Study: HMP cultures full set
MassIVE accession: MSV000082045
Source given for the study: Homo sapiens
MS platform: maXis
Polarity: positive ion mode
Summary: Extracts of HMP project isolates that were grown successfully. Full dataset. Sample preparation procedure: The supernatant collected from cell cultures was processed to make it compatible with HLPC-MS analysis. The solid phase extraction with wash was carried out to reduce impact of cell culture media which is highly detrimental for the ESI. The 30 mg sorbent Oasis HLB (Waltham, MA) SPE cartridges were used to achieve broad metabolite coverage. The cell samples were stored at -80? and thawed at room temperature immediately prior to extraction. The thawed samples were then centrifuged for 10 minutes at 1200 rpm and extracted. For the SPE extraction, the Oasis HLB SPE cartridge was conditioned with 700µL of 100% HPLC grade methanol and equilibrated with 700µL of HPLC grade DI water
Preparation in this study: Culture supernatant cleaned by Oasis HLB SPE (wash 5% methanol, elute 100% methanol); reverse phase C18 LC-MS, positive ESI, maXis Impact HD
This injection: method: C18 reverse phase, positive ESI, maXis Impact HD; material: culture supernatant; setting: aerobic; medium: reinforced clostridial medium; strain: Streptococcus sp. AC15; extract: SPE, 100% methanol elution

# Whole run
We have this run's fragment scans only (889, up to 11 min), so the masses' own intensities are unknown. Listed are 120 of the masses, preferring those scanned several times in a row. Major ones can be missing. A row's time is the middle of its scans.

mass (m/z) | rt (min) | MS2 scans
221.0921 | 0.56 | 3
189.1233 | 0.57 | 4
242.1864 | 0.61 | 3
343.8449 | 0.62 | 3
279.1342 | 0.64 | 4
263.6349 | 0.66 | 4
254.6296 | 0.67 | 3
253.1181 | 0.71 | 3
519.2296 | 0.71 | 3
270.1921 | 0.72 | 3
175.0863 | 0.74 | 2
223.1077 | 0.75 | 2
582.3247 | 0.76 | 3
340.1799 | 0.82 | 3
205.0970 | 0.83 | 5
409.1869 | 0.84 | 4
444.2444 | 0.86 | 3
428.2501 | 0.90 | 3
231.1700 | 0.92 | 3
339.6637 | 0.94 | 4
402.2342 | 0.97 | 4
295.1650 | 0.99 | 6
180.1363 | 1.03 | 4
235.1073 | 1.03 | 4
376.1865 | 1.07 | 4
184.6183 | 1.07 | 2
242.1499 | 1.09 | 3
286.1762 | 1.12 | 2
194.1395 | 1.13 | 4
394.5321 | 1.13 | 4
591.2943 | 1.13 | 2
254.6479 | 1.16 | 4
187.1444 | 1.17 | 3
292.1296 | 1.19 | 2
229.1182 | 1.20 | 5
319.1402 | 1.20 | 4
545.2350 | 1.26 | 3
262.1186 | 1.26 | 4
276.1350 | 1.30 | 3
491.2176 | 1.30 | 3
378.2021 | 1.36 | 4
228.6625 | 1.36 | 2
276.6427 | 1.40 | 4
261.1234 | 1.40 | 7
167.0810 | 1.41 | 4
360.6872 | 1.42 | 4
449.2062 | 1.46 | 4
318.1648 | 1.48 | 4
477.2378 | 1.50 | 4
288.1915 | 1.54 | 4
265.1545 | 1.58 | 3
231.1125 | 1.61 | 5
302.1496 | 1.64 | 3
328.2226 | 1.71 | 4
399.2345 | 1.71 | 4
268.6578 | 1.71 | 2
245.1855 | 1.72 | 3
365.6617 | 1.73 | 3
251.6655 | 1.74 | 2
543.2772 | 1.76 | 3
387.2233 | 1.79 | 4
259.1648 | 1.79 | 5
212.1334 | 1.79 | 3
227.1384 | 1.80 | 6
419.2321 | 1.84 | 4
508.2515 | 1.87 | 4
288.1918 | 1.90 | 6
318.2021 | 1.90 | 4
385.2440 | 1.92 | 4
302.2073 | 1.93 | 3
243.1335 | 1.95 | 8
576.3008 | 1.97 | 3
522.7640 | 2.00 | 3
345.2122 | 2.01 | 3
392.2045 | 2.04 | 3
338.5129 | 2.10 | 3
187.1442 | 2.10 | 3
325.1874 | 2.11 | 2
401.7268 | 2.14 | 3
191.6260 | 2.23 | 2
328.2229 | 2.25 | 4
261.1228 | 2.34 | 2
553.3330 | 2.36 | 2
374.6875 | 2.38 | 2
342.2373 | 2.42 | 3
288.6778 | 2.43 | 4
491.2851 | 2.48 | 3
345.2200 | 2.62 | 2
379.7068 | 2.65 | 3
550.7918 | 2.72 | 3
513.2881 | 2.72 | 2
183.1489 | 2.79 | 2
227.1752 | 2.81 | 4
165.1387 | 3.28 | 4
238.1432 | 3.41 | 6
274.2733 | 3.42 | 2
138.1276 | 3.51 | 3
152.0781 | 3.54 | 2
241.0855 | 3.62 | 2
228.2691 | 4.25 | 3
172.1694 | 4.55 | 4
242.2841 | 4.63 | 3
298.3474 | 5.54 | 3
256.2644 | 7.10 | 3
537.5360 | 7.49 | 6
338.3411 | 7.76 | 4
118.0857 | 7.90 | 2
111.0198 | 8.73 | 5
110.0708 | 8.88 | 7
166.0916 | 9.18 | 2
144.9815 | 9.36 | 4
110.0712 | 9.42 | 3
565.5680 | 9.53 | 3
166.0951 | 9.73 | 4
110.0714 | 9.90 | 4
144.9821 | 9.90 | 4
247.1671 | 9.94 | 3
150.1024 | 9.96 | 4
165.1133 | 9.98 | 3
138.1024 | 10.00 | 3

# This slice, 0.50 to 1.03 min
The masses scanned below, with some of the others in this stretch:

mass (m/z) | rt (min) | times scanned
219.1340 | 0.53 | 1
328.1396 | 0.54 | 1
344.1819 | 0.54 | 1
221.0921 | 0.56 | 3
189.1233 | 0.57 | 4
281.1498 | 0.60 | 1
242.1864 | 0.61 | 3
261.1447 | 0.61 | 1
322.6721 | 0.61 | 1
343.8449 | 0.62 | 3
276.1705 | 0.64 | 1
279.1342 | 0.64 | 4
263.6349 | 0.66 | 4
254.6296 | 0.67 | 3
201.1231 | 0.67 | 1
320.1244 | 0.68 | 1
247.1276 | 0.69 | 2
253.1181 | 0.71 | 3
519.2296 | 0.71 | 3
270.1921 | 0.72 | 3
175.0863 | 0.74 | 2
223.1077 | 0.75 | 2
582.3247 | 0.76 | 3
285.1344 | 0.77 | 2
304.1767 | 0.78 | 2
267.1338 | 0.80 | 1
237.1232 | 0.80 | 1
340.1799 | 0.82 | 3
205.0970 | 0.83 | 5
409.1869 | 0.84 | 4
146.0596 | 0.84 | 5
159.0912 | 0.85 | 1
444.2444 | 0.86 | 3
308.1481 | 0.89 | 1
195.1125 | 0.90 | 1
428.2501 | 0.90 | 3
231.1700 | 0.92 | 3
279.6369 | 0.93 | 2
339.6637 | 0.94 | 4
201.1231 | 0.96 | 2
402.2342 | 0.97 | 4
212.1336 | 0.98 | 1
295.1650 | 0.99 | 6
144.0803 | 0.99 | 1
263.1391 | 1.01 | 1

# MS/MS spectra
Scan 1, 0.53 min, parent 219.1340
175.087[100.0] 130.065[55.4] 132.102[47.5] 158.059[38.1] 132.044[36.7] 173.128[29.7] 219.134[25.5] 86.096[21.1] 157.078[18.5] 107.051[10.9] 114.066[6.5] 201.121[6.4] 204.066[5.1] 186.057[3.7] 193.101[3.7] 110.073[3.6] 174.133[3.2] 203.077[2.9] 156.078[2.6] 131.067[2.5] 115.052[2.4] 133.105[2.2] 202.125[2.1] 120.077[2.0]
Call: Composition C9H19N2O4+; not identified further.

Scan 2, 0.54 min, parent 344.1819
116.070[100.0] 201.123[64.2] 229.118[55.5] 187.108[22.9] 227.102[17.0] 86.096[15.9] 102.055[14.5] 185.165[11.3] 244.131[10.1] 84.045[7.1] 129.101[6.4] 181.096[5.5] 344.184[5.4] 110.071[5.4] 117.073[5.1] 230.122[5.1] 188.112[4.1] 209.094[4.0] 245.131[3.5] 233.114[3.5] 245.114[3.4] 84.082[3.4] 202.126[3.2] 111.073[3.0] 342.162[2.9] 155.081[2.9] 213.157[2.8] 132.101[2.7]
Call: Tentatively Val-Glu-Pro, CC(C)C(N)C(=O)NC(CCC(=O)O)C(=O)N1CCCC1C(=O)O or a related isomer (C15H25N3O6, [M+H]+). Class: Carboxylic acids and derivatives.
Peaks: 84.045 C4H6NO+ | 86.096 C5H12N+ | 102.055 C4H8NO2+ | 110.071 C5H8N3+ | 116.070 C5H10NO2+ | 181.096 C9H13N2O2+ (loss of C6H13NO4) | 185.165 C10H21N2O+ (loss of C5H5NO5) | 187.108 C8H15N2O3+ (loss of C7H11NO3) | 201.123 C9H17N2O3+ (loss of C6H9NO3) | 227.102 C10H15N2O4+ (loss of C5H11NO2) | 229.118 C10H17N2O4+ (loss of C5H9NO2) | 344.184 C15H26N3O6+ (precursor)

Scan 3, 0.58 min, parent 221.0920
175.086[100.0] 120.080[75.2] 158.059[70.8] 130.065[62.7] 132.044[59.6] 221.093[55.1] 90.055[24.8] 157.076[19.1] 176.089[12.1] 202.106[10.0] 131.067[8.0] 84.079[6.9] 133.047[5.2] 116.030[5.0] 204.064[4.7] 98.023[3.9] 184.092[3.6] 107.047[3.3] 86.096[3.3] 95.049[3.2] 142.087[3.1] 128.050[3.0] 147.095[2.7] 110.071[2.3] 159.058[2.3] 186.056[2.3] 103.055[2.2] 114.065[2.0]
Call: [M+H]+ of C11H12N2O3; best candidate, uncertain: Oxindolylalanine, NC(CC1C(=O)Nc2ccccc21)C(=O)O.
Peaks: 84.079 C5H10N+ (loss of C6H3NO3) | 90.055 C3H8NO2+ (loss of C8H5NO) | 130.065 C9H8N+ (loss of C2H5NO3) | 132.044 C8H6NO+ (loss of C3H7NO2) | 157.076 C10H9N2+ (loss of CH2O2 + H2O) | 158.059 C10H8NO+ (loss of CH5NO2) | 175.086 C10H11N2O+ (loss of CH2O2) | 204.064 C11H10NO3+ (loss of NH3) | 221.093 C11H13N2O3+ (precursor)
Candidates for C11H12N2O3 [M+H]+, with the chance of each: Oxindolylalanine, NC(CC1C(=O)Nc2ccccc21)C(=O)O 0.52 | 2-(3-amino-2-oxo-3,4-dihydro-1H-quinolin-4-yl)acetic acid, NC1C(=O)Nc2ccccc2C1CC(=O)O 0.04 | something else 0.44

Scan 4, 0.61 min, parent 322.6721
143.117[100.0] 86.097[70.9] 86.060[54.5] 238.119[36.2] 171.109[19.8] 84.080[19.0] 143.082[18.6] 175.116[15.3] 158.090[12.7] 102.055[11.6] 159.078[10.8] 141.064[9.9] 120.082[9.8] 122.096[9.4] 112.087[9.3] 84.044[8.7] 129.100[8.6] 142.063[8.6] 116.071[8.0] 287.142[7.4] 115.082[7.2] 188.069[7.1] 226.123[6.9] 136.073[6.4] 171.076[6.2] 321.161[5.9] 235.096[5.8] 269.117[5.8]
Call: By mass alone: 122.096 C8H12N+, 116.071 C5H10NO2+, 102.055 C4H8NO2+, 86.097 C5H12N+, 86.060 C4H8NO+, 84.080 C5H10N+, 84.044 C4H6NO+. Often a marker: 86.097 (leucine or isoleucine immonium), 84.080 (lysine or pipecolate immonium); isomers are possible.

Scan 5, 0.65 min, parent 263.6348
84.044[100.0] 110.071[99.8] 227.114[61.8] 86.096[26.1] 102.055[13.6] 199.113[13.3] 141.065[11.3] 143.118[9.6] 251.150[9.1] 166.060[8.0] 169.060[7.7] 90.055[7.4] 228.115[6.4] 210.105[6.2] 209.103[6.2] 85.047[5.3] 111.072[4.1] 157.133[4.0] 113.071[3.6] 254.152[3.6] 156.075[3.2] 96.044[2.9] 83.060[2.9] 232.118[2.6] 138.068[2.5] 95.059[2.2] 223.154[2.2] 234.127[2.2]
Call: Unknown.

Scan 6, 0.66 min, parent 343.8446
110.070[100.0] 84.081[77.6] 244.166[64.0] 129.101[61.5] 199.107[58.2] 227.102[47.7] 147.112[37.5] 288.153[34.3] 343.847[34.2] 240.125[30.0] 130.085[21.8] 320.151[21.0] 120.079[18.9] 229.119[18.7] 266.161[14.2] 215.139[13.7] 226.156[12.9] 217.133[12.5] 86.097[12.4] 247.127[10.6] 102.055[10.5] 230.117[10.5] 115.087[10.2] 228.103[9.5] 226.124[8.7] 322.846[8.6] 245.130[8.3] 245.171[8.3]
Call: By mass alone: 115.087 C5H11N2O+, 102.055 C4H8NO2+, 86.097 C5H12N+, 84.081 C5H10N+. Often a marker: 84.081 (lysine or pipecolate immonium); isomers are possible.

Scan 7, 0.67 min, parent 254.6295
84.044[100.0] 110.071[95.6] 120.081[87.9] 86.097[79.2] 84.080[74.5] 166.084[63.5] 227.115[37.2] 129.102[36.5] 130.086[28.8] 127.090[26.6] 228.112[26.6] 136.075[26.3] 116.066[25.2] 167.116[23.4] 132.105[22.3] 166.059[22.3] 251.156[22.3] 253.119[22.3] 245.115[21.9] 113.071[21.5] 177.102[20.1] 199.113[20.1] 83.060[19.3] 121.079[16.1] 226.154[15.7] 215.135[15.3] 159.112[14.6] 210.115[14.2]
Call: No annotation.

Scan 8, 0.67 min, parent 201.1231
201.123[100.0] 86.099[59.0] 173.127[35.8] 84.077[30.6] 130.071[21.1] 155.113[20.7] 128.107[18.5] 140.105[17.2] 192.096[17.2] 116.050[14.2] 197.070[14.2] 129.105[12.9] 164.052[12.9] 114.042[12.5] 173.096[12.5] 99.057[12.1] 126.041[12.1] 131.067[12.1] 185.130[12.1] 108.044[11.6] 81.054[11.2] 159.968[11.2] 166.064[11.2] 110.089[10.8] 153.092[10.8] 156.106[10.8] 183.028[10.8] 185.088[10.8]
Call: Likely formula C9H16N2O3 ([M+H]+, ion C9H17N2O3+).

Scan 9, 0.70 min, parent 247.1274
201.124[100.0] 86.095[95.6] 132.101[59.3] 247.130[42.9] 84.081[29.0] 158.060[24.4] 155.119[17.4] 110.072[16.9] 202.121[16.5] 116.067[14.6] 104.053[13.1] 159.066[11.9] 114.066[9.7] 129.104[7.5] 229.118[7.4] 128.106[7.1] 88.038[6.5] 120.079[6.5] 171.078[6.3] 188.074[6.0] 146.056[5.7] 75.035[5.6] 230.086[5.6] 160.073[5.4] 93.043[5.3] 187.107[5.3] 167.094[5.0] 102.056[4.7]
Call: Likely formula C10H18N2O5 ([M+H]+, ion C10H19N2O5+). Class: Carboxylic acids and derivatives.
Peaks: 84.081 C5H10N+ (loss of C5H9NO5) | 86.095 C5H12N+ (loss of C5H7NO5) | 88.038 C3H6NO2+ (loss of C7H13NO3) | 128.106 C7H14NO+ (loss of C3H5NO4) | 132.101 C6H14NO2+ (loss of C4H5NO3) | 158.060 C10H8NO+ | 187.107 C8H15N2O3+ (loss of C2H4O2) | 201.124 C9H17N2O3+ (loss of CH2O2) | 229.118 C10H17N2O4+ (loss of H2O) | 247.130 C10H19N2O5+ (precursor)
Candidates for C10H18N2O5 [M+H]+, with the chance of each: Asp-Ile, CCC(C)C(NC(=O)C(N)CC(=O)O)C(=O)O 0.07 | beta-Aspartylleucine, CC(C)CC(NC(=O)CC(N)C(=O)O)C(=O)O 0.04 | something else 0.89

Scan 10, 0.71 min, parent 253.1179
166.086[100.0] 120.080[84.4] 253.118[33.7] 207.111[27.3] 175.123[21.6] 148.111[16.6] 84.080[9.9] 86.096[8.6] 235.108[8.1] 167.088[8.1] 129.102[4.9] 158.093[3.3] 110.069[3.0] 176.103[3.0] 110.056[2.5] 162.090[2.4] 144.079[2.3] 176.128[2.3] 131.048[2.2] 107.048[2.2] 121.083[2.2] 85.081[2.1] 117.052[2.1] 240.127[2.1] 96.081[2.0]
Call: Tentatively Ser-phe, NC(CO)C(=O)NC(Cc1ccccc1)C(=O)O or a related isomer (C12H16N2O4, [M+H]+).
Peaks: 84.080 C5H10N+ (loss of C7H7NO4) | 86.096 C5H12N+ (loss of C7H5NO4) | 148.111 C10H14N+ (loss of C2H3NO4) | 166.086 C9H12NO2+ (loss of C3H5NO2) | 175.123 C11H15N2+ (loss of CH2O4) | 207.111 C11H15N2O2+ (loss of CH2O2) | 235.108 C12H15N2O3+ (loss of H2O) | 253.118 C12H17N2O4+ (precursor)

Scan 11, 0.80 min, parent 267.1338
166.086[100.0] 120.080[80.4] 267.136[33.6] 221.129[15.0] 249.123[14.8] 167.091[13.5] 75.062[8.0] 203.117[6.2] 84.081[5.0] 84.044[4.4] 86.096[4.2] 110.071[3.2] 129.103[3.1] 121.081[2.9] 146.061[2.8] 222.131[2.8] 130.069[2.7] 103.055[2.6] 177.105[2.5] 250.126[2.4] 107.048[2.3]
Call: Likely H-Thr-Phe-OH, CC(O)C(N)C(=O)NC(Cc1ccccc1)C(=O)O or a close isomer (C13H18N2O4, [M+H]+). Class: Carboxylic acids and derivatives.
Peaks: 84.044 C4H6NO+ (loss of C9H13NO3) | 84.081 C5H10N+ (loss of C8H9NO4) | 86.096 C5H12N+ (loss of C8H7NO4) | 166.086 C9H12NO2+ (loss of C4H7NO2) | 203.117 C12H15N2O+ (loss of CH2O2 + H2O) | 221.129 C12H17N2O2+ (loss of CH2O2) | 249.123 C13H17N2O3+ (loss of H2O) | 267.136 C13H19N2O4+ (precursor)

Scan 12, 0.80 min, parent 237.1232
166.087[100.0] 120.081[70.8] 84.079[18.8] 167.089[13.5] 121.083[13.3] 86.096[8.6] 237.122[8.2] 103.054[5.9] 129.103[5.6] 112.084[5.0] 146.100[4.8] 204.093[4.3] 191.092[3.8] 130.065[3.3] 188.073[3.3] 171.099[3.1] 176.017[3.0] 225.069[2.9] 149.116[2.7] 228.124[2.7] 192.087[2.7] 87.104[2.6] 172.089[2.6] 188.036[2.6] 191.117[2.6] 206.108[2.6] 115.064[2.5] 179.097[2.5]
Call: Composition C12H17N2O3+; not identified further. This scan alone may not settle the call.

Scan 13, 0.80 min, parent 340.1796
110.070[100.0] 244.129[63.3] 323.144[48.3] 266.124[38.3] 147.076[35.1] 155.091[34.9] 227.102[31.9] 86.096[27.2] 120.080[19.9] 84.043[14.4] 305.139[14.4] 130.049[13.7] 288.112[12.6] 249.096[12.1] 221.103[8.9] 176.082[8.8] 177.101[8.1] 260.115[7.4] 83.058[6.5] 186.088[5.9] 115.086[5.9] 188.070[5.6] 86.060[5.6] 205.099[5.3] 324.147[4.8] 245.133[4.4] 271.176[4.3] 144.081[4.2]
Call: Best ion formula, uncertain: C18H22N5O2+. This scan alone may not settle the call. Much of the strong signal is not assigned to this ion.

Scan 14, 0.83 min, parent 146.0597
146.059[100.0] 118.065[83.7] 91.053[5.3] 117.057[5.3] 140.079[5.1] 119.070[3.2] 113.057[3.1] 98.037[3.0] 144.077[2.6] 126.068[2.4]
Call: Composition C9H8NO+; not identified further. This scan alone may not settle the call.
Peaks: 91.053 C7H7+ (loss of C2HNO) | 118.065 C8H8N+ (loss of CO) | 146.059 C9H8NO+ (precursor)

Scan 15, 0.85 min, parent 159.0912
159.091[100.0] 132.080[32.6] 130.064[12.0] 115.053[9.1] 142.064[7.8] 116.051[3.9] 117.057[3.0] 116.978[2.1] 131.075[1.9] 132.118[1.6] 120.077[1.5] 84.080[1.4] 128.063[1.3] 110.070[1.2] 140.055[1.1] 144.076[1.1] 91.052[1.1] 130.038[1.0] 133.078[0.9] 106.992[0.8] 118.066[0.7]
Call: Likely formula C10H10N2 ([M+H]+, ion C10H11N2+). Class: Indoles and derivatives.
Peaks: 115.053 C9H7+ (loss of CH4N2) | 130.064 C9H8N+ (loss of CH3N) | 132.080 C9H10N+ (loss of HCN) | 142.064 C10H8N+ (loss of NH3) | 159.091 C10H11N2+ (precursor)
Candidates for C10H10N2 [M+H]+, with the chance of each: 1,2,3,4-tetrahydropyrrolo[2,3-b]indole, c1ccc2c3c([nH]c2c1)NCC3 0.39 | 3-(aziridin-2-yl)-1H-indole, c1ccc2c(C3CN3)c[nH]c2c1 0.10 | 2-(1H-indol-3-yl)ethanimine, N=CCc1c[nH]c2ccccc12 0.06 | something else 0.45

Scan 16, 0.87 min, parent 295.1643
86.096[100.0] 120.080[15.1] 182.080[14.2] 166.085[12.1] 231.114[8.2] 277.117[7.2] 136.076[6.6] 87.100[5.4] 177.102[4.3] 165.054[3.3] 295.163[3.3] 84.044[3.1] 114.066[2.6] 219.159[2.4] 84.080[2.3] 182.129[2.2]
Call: Tentatively H-Leu-Tyr-OH, CC(C)CC(N)C(=O)NC(Cc1ccc(O)cc1)C(=O)O or a related isomer (C15H22N2O4, [M+H]+). Class: Carboxylic acids and derivatives.
Peaks: 86.096 C5H12N+ | 136.076 C8H10NO+ (loss of C7H13NO3) | 166.085 C9H12NO2+ (loss of C6H11NO2) | 177.102 C10H13N2O+ (loss of C5H10O3) | 182.080 C9H12NO3+ (loss of C6H11NO) | 231.114 C13H15N2O2+

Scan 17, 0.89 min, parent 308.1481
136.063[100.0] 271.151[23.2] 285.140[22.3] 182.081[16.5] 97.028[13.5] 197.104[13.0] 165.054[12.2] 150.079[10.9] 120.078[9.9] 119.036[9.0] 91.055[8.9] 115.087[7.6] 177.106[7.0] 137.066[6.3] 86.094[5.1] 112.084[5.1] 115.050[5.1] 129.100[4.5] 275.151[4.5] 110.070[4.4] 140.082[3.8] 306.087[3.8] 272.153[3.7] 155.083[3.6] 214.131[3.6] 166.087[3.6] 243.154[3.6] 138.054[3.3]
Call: Composition C16H22NO5+; not identified further. This scan alone may not settle the call. Much of the strong signal is not assigned to this ion.

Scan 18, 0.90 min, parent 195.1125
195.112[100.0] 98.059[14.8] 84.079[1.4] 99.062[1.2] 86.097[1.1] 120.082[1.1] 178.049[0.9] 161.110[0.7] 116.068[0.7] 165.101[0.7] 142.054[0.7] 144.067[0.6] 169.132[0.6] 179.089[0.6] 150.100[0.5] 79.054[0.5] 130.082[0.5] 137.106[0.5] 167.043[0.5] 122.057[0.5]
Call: Composition C10H15N2O2+; not identified further. This scan alone may not settle the call.
Peaks: 84.079 C5H10N+ (loss of C5H5NO2) | 86.097 C5H12N+ (loss of C5H3NO2) | 98.059 C5H8NO+ (loss of C5H7NO) | 165.101 C9H13N2O+ (loss of CH2O) | 195.112 C10H15N2O2+ (precursor)

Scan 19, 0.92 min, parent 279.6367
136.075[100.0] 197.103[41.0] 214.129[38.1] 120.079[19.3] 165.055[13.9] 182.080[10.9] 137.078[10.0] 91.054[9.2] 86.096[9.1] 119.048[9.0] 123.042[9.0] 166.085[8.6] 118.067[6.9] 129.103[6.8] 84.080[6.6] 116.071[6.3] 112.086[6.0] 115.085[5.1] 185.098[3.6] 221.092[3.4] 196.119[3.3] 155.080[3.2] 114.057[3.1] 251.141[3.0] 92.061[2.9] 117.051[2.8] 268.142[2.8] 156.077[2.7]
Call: No annotation.

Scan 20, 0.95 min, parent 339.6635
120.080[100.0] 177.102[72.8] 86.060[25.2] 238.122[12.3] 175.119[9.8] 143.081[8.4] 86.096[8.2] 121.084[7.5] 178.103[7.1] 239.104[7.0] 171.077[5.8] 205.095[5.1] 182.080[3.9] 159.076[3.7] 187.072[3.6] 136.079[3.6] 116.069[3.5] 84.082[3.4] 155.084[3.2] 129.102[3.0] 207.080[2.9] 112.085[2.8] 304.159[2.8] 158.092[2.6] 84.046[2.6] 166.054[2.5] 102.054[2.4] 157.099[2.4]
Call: By mass alone: 86.096 C5H12N+, 86.060 C4H8NO+.

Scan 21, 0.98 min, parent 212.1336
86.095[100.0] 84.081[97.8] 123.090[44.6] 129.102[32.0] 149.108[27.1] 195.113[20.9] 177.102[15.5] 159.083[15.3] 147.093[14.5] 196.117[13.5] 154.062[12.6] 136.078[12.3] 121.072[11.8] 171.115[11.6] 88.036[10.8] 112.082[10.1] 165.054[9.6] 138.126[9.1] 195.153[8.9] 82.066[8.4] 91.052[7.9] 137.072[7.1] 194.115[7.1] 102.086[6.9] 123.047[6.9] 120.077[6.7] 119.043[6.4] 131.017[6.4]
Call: No annotation.

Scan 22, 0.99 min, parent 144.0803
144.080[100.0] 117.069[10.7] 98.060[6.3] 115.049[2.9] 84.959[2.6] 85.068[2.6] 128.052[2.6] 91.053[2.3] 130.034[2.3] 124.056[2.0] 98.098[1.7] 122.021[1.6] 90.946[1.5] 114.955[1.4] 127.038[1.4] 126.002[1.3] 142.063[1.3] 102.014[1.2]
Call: Best ion formula, uncertain: C10H10N+. May be an in-source fragment.

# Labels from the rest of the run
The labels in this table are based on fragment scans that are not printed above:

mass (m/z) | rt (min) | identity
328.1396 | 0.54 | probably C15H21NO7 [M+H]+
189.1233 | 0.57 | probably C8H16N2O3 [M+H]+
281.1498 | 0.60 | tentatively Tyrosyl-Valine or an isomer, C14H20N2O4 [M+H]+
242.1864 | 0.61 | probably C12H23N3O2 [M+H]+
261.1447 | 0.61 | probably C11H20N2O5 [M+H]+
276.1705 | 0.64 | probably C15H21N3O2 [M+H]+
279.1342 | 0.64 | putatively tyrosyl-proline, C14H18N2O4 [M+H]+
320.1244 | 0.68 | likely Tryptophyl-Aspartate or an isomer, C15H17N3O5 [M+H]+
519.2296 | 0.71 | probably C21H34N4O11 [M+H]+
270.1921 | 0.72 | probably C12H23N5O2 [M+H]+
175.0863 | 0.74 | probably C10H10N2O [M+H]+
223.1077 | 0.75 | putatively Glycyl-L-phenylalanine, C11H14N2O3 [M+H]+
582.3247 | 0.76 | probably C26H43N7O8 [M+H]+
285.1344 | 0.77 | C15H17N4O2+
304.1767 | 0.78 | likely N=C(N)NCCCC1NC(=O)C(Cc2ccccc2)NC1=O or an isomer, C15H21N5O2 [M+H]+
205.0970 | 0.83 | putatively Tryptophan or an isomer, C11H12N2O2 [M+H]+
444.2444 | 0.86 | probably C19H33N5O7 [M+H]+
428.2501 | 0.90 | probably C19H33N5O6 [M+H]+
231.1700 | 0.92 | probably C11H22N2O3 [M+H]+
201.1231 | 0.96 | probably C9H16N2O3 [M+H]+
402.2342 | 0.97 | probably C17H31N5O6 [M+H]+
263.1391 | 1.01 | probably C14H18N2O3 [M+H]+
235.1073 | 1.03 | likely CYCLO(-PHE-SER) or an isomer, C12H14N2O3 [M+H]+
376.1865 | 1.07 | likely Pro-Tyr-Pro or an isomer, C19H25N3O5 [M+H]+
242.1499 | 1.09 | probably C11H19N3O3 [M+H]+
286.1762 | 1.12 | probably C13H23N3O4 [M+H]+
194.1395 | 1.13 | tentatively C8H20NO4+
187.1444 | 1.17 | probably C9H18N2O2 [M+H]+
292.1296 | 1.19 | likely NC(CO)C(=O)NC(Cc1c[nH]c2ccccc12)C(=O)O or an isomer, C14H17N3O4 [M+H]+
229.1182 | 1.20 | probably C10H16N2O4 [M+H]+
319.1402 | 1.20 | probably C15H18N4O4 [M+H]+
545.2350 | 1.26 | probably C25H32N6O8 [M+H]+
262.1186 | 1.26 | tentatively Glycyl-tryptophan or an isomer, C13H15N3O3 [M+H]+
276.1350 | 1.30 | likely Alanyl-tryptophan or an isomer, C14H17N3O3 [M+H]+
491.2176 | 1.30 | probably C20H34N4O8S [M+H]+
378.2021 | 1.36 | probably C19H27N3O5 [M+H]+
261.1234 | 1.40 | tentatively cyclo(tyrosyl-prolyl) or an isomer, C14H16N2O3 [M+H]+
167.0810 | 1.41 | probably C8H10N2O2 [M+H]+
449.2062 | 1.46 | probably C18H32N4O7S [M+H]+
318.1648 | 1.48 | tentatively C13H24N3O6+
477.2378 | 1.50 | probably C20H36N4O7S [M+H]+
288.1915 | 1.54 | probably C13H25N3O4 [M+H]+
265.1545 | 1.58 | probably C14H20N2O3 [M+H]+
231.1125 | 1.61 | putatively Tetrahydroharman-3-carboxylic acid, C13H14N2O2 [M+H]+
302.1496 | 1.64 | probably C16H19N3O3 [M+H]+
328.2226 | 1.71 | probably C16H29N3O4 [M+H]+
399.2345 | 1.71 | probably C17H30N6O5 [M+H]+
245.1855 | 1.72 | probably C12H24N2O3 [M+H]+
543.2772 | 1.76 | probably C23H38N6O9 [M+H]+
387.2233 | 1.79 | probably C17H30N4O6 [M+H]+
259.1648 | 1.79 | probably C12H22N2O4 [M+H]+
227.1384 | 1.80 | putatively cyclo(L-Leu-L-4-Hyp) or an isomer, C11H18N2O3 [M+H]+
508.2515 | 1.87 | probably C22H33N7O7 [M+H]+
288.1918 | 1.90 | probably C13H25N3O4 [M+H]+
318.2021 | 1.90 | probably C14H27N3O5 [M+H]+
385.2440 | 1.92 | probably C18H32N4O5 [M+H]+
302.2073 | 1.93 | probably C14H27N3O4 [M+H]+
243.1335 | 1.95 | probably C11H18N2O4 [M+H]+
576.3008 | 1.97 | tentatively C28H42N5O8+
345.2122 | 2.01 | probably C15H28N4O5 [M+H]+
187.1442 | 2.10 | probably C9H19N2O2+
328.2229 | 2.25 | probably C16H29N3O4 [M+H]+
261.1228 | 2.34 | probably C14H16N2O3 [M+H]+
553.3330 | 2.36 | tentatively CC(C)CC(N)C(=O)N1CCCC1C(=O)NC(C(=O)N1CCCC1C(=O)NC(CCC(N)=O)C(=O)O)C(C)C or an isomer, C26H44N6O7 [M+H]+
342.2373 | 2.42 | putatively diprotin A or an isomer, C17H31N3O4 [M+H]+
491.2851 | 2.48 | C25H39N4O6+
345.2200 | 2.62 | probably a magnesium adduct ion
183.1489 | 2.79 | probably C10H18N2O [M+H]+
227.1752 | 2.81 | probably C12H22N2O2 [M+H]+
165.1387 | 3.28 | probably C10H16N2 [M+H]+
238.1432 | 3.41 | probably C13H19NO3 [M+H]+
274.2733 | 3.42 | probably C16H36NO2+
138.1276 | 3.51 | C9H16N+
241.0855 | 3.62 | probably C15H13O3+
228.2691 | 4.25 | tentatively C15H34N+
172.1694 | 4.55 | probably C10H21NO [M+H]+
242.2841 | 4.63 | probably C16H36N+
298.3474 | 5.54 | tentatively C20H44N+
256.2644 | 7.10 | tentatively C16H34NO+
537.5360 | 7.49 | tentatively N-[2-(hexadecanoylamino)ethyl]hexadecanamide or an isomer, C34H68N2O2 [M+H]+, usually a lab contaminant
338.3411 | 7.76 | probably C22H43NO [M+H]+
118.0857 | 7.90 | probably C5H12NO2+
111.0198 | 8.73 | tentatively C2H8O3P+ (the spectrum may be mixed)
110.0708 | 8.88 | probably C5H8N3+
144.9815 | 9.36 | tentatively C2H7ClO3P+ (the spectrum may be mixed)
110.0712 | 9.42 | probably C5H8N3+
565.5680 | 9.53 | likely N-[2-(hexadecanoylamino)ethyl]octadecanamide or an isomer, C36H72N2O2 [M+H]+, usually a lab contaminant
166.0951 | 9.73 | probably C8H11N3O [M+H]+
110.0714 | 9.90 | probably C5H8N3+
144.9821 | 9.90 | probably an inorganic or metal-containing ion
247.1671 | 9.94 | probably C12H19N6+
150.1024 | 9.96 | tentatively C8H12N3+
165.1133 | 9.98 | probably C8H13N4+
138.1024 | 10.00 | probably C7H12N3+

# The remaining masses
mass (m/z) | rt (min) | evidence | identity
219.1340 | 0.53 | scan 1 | probably C9H19N2O4+
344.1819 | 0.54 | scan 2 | tentatively Val-Glu-Pro or an isomer, C15H25N3O6 [M+H]+
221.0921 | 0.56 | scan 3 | tentatively Oxindolylalanine, C11H12N2O3 [M+H]+
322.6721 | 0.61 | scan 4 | no label
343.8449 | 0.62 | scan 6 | no label
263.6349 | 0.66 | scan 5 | no label
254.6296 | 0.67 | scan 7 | no label
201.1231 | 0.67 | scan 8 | probably C9H16N2O3 [M+H]+
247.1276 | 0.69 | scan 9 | probably C10H18N2O5 [M+H]+
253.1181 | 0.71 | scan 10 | tentatively Ser-phe or an isomer, C12H16N2O4 [M+H]+
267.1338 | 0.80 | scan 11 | likely H-Thr-Phe-OH or an isomer, C13H18N2O4 [M+H]+
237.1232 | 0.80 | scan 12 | probably C12H17N2O3+
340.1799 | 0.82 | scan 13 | tentatively C18H22N5O2+ (the spectrum may be mixed)
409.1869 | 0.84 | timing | probably [2M+H]+ of the molecule that gives 205.0970 (putatively Tryptophan or an isomer)
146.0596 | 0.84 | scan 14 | probably C9H8NO+
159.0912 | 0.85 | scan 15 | probably C10H10N2 [M+H]+
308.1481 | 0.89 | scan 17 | probably C16H22NO5+ (the spectrum may be mixed)
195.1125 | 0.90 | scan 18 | probably C10H15N2O2+
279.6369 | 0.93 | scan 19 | no label
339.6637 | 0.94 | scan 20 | no label
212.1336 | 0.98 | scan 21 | no label
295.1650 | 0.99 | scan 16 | tentatively H-Leu-Tyr-OH or an isomer, C15H22N2O4 [M+H]+
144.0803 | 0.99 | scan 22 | tentatively C10H10N+
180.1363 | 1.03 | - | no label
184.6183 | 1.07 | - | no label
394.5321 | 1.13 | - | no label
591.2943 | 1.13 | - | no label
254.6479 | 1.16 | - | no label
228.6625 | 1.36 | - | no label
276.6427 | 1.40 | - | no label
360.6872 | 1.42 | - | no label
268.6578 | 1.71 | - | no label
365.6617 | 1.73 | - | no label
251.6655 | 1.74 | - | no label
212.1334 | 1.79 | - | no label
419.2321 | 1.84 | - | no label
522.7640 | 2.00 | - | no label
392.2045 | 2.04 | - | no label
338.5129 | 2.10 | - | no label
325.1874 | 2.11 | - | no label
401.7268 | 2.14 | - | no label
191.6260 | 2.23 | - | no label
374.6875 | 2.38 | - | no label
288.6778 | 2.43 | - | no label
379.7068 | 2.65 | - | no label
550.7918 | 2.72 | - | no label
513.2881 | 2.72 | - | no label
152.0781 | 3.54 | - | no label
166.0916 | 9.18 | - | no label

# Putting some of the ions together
- At 0.83 min, 2 masses probably come from one molecule, putatively Tryptophan or an isomer (C11H12N2O2): 205.0970 [M+H]+ and 409.1869 [2M+H]+.